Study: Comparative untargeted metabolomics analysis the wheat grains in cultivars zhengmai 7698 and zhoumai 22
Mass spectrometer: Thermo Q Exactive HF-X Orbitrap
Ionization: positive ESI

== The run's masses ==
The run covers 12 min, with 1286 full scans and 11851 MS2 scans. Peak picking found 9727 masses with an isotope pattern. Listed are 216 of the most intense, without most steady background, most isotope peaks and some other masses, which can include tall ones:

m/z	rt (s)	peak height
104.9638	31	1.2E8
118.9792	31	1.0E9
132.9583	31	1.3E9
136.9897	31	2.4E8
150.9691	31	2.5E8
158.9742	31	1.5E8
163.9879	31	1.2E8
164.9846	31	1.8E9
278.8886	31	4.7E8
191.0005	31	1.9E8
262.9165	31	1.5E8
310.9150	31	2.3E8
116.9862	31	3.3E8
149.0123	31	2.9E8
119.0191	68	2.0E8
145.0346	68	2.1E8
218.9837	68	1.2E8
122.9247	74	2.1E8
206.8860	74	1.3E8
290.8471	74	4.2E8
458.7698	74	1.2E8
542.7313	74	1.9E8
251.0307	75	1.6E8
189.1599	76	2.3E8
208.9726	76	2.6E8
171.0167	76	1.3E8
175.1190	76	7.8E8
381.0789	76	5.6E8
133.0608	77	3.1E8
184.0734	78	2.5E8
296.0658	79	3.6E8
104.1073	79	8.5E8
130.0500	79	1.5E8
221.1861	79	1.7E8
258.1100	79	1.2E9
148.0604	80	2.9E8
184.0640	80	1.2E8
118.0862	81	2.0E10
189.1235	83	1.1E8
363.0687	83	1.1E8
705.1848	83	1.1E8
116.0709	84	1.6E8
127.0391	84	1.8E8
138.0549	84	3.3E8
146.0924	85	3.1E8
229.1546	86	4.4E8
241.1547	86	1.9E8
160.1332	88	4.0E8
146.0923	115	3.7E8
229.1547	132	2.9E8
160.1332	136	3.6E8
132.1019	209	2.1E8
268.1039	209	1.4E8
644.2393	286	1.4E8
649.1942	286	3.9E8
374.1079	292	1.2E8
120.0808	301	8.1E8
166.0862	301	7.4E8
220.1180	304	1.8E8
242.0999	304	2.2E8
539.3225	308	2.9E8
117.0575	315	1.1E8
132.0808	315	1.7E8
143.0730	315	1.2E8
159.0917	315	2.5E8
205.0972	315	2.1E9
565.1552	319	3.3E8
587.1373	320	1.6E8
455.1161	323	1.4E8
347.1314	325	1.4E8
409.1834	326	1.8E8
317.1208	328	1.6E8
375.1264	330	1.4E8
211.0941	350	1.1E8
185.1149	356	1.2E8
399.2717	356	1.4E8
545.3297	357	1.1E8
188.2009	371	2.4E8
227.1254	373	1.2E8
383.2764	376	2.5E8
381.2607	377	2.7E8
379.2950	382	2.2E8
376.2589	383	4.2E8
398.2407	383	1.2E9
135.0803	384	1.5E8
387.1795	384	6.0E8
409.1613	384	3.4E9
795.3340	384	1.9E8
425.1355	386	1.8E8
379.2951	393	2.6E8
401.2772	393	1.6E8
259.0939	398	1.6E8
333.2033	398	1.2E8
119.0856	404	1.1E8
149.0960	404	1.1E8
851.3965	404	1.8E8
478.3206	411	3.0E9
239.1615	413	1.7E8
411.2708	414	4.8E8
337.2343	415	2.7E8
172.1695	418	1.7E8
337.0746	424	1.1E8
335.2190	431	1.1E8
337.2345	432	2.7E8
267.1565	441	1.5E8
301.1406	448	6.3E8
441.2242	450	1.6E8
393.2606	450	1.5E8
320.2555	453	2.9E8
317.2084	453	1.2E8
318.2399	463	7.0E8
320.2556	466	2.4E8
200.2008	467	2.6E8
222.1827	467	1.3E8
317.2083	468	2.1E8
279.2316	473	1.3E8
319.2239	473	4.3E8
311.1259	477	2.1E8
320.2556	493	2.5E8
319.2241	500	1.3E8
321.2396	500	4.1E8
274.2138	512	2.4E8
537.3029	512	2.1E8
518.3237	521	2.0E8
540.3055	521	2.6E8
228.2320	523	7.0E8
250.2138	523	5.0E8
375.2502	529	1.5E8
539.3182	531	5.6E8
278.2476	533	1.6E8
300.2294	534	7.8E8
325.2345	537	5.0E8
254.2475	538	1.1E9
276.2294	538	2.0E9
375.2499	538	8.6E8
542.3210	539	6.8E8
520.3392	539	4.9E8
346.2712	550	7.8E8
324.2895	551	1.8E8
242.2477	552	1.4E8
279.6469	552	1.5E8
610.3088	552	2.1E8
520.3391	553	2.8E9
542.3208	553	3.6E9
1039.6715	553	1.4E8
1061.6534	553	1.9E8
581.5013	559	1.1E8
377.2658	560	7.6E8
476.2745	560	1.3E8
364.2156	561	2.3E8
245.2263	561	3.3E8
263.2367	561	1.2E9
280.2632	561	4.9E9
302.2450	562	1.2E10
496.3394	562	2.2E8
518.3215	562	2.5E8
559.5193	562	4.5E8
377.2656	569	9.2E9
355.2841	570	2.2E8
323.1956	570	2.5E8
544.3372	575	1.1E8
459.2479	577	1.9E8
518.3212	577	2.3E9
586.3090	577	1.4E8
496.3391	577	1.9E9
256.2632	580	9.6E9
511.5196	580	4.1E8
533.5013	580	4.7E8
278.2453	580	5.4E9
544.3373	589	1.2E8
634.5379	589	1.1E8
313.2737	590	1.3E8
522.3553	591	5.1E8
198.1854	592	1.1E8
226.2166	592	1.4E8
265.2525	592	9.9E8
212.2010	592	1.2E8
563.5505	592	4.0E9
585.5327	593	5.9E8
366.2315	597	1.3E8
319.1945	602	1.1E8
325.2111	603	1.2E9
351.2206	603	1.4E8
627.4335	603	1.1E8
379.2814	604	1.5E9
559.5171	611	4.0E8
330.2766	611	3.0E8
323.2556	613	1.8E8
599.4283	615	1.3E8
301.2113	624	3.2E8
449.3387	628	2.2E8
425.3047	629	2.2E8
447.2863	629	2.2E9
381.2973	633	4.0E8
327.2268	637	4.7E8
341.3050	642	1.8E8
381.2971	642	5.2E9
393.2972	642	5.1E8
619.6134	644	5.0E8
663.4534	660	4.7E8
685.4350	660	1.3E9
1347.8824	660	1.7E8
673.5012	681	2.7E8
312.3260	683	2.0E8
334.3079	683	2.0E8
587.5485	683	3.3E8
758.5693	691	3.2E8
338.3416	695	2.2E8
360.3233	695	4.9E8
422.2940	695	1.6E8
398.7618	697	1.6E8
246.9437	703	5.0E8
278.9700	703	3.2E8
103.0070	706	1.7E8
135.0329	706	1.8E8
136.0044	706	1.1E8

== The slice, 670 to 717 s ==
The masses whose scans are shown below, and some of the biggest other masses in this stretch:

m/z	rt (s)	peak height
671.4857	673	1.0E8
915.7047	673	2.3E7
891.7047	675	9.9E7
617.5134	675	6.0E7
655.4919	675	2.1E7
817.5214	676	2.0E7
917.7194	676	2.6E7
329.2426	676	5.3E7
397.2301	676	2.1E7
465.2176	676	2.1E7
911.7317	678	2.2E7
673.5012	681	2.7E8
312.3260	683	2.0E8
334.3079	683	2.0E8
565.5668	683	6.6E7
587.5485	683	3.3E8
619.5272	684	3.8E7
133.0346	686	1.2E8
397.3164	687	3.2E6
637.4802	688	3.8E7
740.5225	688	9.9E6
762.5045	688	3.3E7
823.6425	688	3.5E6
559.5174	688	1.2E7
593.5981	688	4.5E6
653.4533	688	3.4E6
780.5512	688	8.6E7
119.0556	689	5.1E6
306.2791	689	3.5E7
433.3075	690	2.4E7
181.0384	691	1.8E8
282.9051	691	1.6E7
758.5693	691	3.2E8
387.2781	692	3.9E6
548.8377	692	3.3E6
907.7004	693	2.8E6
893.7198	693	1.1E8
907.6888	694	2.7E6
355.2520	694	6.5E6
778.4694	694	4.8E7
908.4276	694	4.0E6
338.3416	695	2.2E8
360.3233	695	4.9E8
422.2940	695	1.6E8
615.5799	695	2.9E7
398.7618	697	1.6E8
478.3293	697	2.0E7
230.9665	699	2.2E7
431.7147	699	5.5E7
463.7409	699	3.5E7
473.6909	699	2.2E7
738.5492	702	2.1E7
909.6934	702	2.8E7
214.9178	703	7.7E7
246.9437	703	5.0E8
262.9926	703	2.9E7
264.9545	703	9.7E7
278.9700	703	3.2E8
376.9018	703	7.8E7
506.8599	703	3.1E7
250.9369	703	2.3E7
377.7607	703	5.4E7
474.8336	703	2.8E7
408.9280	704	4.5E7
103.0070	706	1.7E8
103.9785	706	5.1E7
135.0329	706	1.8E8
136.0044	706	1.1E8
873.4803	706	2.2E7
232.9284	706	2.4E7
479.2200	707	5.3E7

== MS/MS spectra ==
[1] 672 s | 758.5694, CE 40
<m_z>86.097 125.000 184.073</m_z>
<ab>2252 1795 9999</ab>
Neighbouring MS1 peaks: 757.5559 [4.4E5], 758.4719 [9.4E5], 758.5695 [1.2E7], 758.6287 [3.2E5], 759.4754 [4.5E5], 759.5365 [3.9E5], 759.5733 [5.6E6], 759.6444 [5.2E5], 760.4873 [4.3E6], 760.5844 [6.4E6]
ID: [M+H]+ of PC 34:2, C42H80NO8P (rule-based lipid annotation).
Fragment ions: 184.073 = C5H15NO4P+; 125.000 = C2H6O4P+; 86.097 = C5H12N+

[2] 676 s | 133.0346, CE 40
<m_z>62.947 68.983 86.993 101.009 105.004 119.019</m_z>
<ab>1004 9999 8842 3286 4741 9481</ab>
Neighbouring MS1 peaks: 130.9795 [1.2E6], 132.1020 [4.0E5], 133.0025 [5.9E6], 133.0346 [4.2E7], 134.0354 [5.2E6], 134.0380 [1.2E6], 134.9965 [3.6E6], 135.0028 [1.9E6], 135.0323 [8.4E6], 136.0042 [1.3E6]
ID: Reads as magnesium adduct ion (MgC3H9O4+).

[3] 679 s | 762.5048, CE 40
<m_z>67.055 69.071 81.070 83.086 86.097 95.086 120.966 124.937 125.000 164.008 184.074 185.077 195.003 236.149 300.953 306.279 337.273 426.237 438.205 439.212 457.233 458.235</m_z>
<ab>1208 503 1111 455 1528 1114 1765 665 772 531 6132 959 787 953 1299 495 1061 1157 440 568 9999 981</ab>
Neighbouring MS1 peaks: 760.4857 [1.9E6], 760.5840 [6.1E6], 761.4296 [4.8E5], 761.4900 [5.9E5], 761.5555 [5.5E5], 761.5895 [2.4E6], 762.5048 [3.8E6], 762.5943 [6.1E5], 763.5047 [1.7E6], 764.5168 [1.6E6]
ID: Ion formula probably C41H74NNaO8P+.
Fragment ions: 457.233 = C21H39NaO7P+; 438.205 = C22H33NO6P+; 306.279 = C20H36NO+; 236.149 = C10H22NO5+; 195.003 = C3H9NaO6P+; 164.008 = C2H8NNaO4P+; 95.086 = C7H11+; 86.097 = C5H12N+; 83.086 = C6H11+; 81.070 = C6H9+; 69.071 = C5H9+; 67.055 = C5H7+

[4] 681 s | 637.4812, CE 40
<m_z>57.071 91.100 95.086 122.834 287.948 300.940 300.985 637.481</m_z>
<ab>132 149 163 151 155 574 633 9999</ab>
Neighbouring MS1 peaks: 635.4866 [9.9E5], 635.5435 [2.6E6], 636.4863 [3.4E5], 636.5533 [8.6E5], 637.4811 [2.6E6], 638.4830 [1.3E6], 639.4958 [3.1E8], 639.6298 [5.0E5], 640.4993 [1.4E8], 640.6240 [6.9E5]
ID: Low-mass fragments fit 95.086 C7H11+, 57.071 C4H9+. No formula scored well. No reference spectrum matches.

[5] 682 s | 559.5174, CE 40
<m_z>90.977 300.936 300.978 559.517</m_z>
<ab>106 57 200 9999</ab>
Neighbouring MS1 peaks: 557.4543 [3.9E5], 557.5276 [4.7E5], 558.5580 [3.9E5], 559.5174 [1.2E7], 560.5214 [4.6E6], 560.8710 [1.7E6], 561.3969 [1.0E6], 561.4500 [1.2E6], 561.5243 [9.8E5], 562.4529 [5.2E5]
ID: Likely inorganic or metal-containing ion.

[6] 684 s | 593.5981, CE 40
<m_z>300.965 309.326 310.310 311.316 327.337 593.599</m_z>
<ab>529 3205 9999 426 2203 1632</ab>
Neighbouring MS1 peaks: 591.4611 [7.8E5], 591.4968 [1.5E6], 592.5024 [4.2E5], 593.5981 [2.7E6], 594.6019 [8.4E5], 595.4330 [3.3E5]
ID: [M+H]+ of C38H76N2O2; probably CCCCCCCCCCCCCCCCCC(=O)NCCNC(=O)CCCCCCCCCCCCCCCCC or a near isomer. Likely class: Fatty Acyls.
Fragment ions: 593.599 = C38H77N2O2+ (precursor); 327.337 = C20H43N2O+; 310.310 = C20H40NO+; 309.326 = C20H41N2+

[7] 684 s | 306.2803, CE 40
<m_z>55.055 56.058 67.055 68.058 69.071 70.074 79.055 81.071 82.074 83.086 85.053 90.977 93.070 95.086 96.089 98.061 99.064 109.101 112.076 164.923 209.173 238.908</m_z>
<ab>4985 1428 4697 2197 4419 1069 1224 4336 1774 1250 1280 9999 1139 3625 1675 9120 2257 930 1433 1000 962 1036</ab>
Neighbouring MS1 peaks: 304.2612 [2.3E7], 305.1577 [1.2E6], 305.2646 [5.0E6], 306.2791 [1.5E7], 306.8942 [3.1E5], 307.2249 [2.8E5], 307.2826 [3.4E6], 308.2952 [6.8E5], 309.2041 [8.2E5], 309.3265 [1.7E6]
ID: Composition C20H36NO+; not identified further.
Fragment ions: 112.076 = C6H10NO+; 109.101 = C8H13+; 98.061 = C5H8NO+; 95.086 = C7H11+; 93.070 = C7H9+; 83.086 = C6H11+; 81.071 = C6H9+; 79.055 = C6H7+; 69.071 = C5H9+; 67.055 = C5H7+; 55.055 = C4H7+

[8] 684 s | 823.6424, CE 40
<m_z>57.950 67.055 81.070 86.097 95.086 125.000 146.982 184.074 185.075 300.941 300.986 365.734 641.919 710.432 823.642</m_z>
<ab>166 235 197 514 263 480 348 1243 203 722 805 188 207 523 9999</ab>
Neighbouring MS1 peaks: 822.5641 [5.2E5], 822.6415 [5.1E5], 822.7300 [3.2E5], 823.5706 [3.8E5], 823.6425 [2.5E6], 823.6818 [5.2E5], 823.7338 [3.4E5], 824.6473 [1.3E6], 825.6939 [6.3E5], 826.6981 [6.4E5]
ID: Low-mass fragments fit 95.086 C7H11+, 86.097 C5H12N+, 81.070 C6H9+, 67.055 C5H7+. No formula scored well. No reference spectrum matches.

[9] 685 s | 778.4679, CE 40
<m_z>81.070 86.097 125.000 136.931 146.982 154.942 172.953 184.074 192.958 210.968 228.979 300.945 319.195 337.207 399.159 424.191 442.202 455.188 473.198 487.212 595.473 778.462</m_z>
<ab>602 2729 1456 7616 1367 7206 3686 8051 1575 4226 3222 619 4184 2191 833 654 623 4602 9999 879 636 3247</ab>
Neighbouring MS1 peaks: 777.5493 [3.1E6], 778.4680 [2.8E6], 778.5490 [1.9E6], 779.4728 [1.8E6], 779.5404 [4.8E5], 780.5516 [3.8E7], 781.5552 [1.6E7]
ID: Low-mass fragments fit 86.097 C5H12N+, 81.070 C6H9+. No formula scored well. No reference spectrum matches.

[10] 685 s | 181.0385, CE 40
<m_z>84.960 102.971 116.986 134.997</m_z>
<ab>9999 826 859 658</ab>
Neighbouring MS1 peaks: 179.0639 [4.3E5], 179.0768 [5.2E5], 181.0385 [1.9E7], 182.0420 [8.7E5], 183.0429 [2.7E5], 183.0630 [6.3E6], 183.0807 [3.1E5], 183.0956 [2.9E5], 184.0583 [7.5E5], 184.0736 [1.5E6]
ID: Likely inorganic or metal-containing ion.

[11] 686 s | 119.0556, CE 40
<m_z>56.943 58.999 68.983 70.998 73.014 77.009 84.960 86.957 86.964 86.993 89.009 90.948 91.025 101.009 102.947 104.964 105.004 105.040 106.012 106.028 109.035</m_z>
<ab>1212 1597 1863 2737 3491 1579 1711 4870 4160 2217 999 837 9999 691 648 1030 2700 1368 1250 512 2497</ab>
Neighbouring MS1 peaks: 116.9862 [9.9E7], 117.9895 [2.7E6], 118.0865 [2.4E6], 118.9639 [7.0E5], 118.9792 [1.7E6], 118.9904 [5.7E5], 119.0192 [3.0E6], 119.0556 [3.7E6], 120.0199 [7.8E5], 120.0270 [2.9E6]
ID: Neutral losses: C2H4 to 91.025, C2H6O to 73.014. No formula scored well. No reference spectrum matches. The spectrum may be mixed.

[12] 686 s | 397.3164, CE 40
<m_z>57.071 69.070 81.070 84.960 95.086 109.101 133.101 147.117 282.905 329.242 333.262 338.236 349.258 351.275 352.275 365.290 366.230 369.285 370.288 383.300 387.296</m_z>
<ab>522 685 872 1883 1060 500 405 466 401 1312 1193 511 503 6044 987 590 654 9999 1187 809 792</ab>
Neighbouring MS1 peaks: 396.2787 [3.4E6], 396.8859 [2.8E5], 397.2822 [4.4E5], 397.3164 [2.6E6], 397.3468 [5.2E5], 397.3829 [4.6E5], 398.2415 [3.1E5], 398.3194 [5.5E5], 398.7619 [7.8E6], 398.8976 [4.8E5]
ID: Neutral losses: C2H4 to 369.285, C2H6O to 351.275. Low-mass fragments fit 95.086 C7H11+, 81.070 C6H9+, 69.070 C5H9+, 57.071 C4H9+. No formula scored well. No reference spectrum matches.

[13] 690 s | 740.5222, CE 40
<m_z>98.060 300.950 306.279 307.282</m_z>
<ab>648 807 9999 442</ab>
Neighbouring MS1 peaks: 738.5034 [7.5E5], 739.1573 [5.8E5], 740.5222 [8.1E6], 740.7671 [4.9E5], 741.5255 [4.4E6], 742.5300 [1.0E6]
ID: [M+H]+ of C41H74NO8P; a weak lead is LNAPE 18:2/N-18:2, CCCCCC=CCC=CCCCCCCCC(=O)NCCOP(=O)(O)OCC(O)COC(=O)CCCCCCCC=CCC=CCCCCC or something close to it.
Fragment ions: 306.279 = C20H36NO+; 98.060 = C5H8NO+

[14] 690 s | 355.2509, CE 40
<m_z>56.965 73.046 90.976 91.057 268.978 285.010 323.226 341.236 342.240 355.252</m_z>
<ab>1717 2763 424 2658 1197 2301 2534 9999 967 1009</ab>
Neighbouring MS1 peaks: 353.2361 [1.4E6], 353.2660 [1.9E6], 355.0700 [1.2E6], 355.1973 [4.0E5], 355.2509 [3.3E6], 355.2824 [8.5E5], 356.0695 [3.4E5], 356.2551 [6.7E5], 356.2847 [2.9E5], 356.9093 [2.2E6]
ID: Neutral losses: CH4O to 323.226. Formula candidates: C19H36N2O2P+, score 0.09. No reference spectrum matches.

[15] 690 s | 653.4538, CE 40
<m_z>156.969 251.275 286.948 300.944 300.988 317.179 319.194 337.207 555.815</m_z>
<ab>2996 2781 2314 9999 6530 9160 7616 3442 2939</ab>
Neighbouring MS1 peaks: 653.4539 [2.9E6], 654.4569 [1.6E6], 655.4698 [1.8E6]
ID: Ion formula probably C39H66KO5+. Another ion of the same compound would help confirm this.

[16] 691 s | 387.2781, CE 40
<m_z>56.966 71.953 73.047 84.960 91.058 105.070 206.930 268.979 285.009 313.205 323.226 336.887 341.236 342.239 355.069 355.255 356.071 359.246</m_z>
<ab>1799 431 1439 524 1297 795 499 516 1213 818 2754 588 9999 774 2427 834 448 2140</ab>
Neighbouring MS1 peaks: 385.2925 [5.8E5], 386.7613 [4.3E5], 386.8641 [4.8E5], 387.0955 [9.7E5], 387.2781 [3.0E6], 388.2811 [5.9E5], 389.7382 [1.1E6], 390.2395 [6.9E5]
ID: Neutral losses: C2H6O to 341.236. Low-mass fragments fit 105.070 C8H9+. No formula scored well. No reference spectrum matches.

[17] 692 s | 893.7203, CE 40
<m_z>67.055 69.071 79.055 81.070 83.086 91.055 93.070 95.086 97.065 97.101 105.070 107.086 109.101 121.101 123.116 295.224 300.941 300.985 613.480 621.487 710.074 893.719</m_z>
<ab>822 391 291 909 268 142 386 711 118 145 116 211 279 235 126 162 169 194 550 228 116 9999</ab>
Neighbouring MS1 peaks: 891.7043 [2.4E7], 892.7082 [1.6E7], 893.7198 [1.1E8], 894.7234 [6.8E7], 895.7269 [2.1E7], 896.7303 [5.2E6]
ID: Ion formula probably C55H98NaO7+.
Fragment ions: 893.719 = C55H98NaO7+ (precursor); 621.487 = C39H66NaO4+; 613.480 = C37H66NaO5+; 295.224 = C16H32NaO3+; 123.116 = C9H15+; 121.101 = C9H13+; 109.101 = C8H13+; 107.086 = C8H11+; 105.070 = C8H9+; 97.101 = C7H13+; 97.065 = C6H9O+; 95.086 = C7H11+; 93.070 = C7H9+; 91.055 = C7H7+; 83.086 = C6H11+; 81.070 = C6H9+; 79.055 = C6H7+; 69.071 = C5H9+; 67.055 = C5H7+

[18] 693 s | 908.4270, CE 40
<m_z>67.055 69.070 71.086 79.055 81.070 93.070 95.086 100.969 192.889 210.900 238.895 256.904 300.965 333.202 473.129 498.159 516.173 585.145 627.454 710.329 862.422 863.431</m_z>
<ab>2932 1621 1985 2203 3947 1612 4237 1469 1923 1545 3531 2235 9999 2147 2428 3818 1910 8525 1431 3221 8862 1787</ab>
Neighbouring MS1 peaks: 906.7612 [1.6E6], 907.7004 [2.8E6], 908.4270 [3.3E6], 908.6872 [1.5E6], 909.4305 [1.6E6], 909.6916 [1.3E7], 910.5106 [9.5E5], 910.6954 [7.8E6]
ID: Neutral losses: CH2O2 to 862.422. Low-mass fragments fit 95.086 C7H11+, 93.070 C7H9+, 81.070 C6H9+, 79.055 C6H7+, 71.086 C5H11+, 69.070 C5H9+, 67.055 C5H7+. No formula scored well. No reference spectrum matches. The spectrum may be mixed.

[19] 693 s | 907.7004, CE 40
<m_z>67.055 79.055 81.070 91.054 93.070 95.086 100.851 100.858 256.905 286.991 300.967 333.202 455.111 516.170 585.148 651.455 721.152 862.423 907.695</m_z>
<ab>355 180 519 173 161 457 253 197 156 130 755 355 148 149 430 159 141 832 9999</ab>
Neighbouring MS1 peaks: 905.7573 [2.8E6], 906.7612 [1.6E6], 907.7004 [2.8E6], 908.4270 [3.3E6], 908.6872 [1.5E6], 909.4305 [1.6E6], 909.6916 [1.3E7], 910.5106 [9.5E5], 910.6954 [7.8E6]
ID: Low-mass fragments fit 95.086 C7H11+, 93.070 C7H9+, 91.054 C7H7+, 81.070 C6H9+, 79.055 C6H7+, 67.055 C5H7+. No formula scored well. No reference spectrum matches. The spectrum may be mixed.

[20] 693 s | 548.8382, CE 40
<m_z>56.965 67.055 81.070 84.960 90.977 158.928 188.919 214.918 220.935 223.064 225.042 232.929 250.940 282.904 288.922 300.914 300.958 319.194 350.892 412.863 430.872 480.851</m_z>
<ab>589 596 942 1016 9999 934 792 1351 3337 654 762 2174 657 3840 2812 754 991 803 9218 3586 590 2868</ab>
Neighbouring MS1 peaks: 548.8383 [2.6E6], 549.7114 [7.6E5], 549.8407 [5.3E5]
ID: Likely inorganic or metal-containing ion.

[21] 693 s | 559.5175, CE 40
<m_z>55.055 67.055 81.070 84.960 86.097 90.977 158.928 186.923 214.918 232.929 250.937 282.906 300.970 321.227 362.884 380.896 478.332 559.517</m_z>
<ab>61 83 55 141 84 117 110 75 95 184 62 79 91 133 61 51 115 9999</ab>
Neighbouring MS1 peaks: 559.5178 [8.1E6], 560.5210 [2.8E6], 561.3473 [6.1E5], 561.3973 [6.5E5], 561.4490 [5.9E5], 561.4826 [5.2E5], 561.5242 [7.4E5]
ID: Likely inorganic or metal-containing ion. A better scan would help confirm this.

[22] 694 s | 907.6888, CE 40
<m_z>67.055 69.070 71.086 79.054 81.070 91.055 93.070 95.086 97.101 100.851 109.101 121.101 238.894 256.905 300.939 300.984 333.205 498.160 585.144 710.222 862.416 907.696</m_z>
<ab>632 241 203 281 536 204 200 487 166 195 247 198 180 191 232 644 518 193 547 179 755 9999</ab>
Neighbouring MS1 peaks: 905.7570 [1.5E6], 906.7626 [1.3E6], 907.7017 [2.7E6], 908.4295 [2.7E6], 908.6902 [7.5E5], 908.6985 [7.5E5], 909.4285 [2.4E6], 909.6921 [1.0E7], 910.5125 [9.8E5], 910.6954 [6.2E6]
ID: Low-mass fragments fit 121.101 C9H13+, 109.101 C8H13+, 97.101 C7H13+, 95.086 C7H11+, 93.070 C7H9+, 91.055 C7H7+, 81.070 C6H9+, 79.054 C6H7+, 71.086 C5H11+, 69.070 C5H9+, 67.055 C5H7+. No formula scored well. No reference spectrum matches.

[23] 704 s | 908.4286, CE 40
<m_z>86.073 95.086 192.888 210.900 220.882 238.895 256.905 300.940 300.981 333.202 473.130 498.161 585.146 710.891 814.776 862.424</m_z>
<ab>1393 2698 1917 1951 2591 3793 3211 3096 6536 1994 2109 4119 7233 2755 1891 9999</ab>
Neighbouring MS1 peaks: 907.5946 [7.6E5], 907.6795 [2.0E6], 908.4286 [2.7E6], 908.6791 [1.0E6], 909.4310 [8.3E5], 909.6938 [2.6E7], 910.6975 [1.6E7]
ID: Neutral losses: CH2O2 to 862.424. Low-mass fragments fit 95.086 C7H11+. No formula scored well. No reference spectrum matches. The spectrum may be mixed.

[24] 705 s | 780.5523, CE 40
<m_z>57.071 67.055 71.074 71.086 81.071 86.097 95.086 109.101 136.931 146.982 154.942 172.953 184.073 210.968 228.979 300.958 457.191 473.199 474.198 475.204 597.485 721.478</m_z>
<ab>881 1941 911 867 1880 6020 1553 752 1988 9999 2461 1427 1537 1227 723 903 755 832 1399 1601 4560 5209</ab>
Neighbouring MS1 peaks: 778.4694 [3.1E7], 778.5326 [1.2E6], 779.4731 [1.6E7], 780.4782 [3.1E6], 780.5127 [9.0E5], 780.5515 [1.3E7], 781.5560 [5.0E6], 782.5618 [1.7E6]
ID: This mass peaks at the same time as that of scan 1, and the two masses fit one molecule, C42H80NO8P, as [M+H]+ there and [M+Na]+ here. The ion is then C42H80NNaO8P+.
Fragment ions: 721.478 = C39H71NaO8P+ (loss of C3H9N); 146.982 = C2H5NaO4P+; 109.101 = C8H13+; 95.086 = C7H11+; 86.097 = C5H12N+; 81.071 = C6H9+; 71.086 = C5H11+; 67.055 = C5H7+; 57.071 = C4H9+

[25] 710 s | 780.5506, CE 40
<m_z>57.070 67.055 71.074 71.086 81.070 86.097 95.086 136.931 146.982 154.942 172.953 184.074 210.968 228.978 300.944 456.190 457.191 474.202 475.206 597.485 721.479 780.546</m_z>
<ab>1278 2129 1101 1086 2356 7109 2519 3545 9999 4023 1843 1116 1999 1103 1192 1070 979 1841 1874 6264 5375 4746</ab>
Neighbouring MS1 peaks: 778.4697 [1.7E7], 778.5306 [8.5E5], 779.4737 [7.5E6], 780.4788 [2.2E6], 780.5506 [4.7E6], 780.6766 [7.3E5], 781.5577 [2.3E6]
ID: This mass peaks at the same time as that of scan 1, and the two masses fit one molecule, C42H80NO8P, as [M+H]+ there and [M+Na]+ here. So this ion is probably C42H80NNaO8P+.
Fragment ions: 780.546 = C42H80NNaO8P+ (precursor); 721.479 = C39H71NaO8P+ (loss of C3H9N); 456.190 = C20H34NaO8P+•; 146.982 = C2H5NaO4P+; 95.086 = C7H11+; 86.097 = C5H12N+; 81.070 = C6H9+; 71.086 = C5H11+; 67.055 = C5H7+; 57.070 = C4H9+

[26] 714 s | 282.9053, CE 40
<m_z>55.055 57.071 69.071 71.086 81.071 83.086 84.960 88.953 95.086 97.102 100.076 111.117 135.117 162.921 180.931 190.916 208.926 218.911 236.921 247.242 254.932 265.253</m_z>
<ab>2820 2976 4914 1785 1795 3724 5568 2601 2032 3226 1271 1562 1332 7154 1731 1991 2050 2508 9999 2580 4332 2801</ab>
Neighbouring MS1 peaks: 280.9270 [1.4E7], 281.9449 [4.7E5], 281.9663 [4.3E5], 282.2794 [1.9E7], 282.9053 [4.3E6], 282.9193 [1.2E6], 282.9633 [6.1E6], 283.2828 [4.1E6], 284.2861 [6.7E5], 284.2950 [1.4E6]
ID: Low-mass fragments fit 81.071 C6H9+, 71.086 C5H11+, 69.071 C5H9+, 57.071 C4H9+, 55.055 C4H7+. No formula scored well. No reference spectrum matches. The spectrum may be mixed.

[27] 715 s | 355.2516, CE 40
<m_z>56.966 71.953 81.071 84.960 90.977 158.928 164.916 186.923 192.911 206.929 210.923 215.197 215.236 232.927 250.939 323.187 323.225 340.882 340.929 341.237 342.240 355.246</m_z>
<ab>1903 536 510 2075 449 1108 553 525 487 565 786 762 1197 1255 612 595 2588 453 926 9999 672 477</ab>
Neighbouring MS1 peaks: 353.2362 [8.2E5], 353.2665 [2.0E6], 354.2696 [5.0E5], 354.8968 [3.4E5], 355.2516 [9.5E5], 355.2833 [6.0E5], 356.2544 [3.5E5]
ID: Neutral losses: CH4O to 323.225. Low-mass fragments fit 81.071 C6H9+. No formula scored well. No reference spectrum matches.

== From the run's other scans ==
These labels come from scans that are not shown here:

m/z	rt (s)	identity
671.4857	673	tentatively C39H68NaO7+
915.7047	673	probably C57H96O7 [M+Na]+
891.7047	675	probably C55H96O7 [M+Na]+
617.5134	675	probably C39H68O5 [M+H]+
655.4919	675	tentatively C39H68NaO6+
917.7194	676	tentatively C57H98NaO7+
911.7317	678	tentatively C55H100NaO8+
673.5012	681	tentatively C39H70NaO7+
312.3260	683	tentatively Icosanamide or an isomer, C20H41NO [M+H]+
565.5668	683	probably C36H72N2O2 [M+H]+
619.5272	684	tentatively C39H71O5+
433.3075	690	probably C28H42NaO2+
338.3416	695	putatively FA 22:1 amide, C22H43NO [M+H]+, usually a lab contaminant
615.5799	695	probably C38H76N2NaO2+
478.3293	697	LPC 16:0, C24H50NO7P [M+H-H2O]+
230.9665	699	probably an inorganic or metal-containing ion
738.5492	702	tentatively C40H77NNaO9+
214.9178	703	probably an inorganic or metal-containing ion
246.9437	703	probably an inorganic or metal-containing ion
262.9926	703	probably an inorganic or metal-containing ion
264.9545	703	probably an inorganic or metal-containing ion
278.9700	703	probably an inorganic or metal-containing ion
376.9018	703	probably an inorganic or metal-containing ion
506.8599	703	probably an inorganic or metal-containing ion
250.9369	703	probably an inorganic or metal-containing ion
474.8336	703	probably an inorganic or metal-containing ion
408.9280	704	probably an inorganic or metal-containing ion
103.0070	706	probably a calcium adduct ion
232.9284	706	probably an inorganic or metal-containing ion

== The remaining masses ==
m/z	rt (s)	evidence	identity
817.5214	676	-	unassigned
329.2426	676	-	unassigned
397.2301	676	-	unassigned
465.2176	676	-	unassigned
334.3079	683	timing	probably [M+Na]+ of the molecule that gives 312.3260 (tentatively Icosanamide or an isomer)
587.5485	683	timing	probably [M+Na]+ of the molecule that gives 565.5668 (C36H72N2O2)
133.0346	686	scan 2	probably a magnesium adduct ion
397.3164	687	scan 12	unassigned
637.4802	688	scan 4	unassigned
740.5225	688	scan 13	tentatively LNAPE 18:2/N-18:2 or an isomer, C41H74NO8P [M+H]+
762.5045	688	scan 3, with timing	probably [M+Na]+ of the molecule that gives 740.5225 (tentatively LNAPE 18:2/N-18:2 or an isomer)
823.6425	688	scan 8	unassigned
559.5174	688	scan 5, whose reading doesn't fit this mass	unassigned
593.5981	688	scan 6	likely CCCCCCCCCCCCCCCCCC(=O)NCCNC(=O)CCCCCCCCCCCCCCCCC or an isomer, C38H76N2O2 [M+H]+, usually a lab contaminant
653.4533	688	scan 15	tentatively C39H66KO5+
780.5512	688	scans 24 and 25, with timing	probably [M+Na]+ of the molecule that gives 758.5693 (PC 34:2)
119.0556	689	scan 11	unassigned
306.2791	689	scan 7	C20H36NO+
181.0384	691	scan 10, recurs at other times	probably an inorganic or metal-containing ion (perhaps background, or a peak's tail)
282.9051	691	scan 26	unassigned
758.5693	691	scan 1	PC 34:2, C42H80NO8P [M+H]+
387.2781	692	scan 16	unassigned
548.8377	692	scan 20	probably an inorganic or metal-containing ion
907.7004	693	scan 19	unassigned
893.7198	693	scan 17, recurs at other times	tentatively C55H98NaO7+ (perhaps background, or a peak's tail)
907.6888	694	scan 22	unassigned
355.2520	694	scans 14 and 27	unassigned
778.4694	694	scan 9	unassigned
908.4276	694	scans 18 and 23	unassigned
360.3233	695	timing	probably [M+Na]+ of the molecule that gives 338.3416 (putatively FA 22:1 amide), usually a lab contaminant
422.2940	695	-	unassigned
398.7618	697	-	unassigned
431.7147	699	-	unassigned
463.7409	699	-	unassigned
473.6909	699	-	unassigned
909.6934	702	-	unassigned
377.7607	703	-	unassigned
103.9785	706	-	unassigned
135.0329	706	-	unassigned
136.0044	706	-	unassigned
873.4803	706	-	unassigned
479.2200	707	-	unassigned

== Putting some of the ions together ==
- At 683 s, 2 masses probably come from one molecule, tentatively Icosanamide or an isomer (C20H41NO): 312.3260 [M+H]+ and 334.3079 [M+Na]+.
- At 683 s, 2 masses probably come from one molecule, C36H72N2O2: 565.5668 [M+H]+ and 587.5485 [M+Na]+.
- At 688 s, 2 masses probably come from one molecule, tentatively LNAPE 18:2/N-18:2 or an isomer (C41H74NO8P): 740.5225 [M+H]+ and 762.5045 [M+Na]+.
- At 691 s, 2 masses probably come from one molecule, PC 34:2 (C42H80NO8P): 758.5693 [M+H]+ and 780.5512 [M+Na]+.
- At 695 s, 2 masses probably come from one molecule, putatively FA 22:1 amide (C22H43NO), usually a lab contaminant: 338.3416 [M+H]+ and 360.3233 [M+Na]+.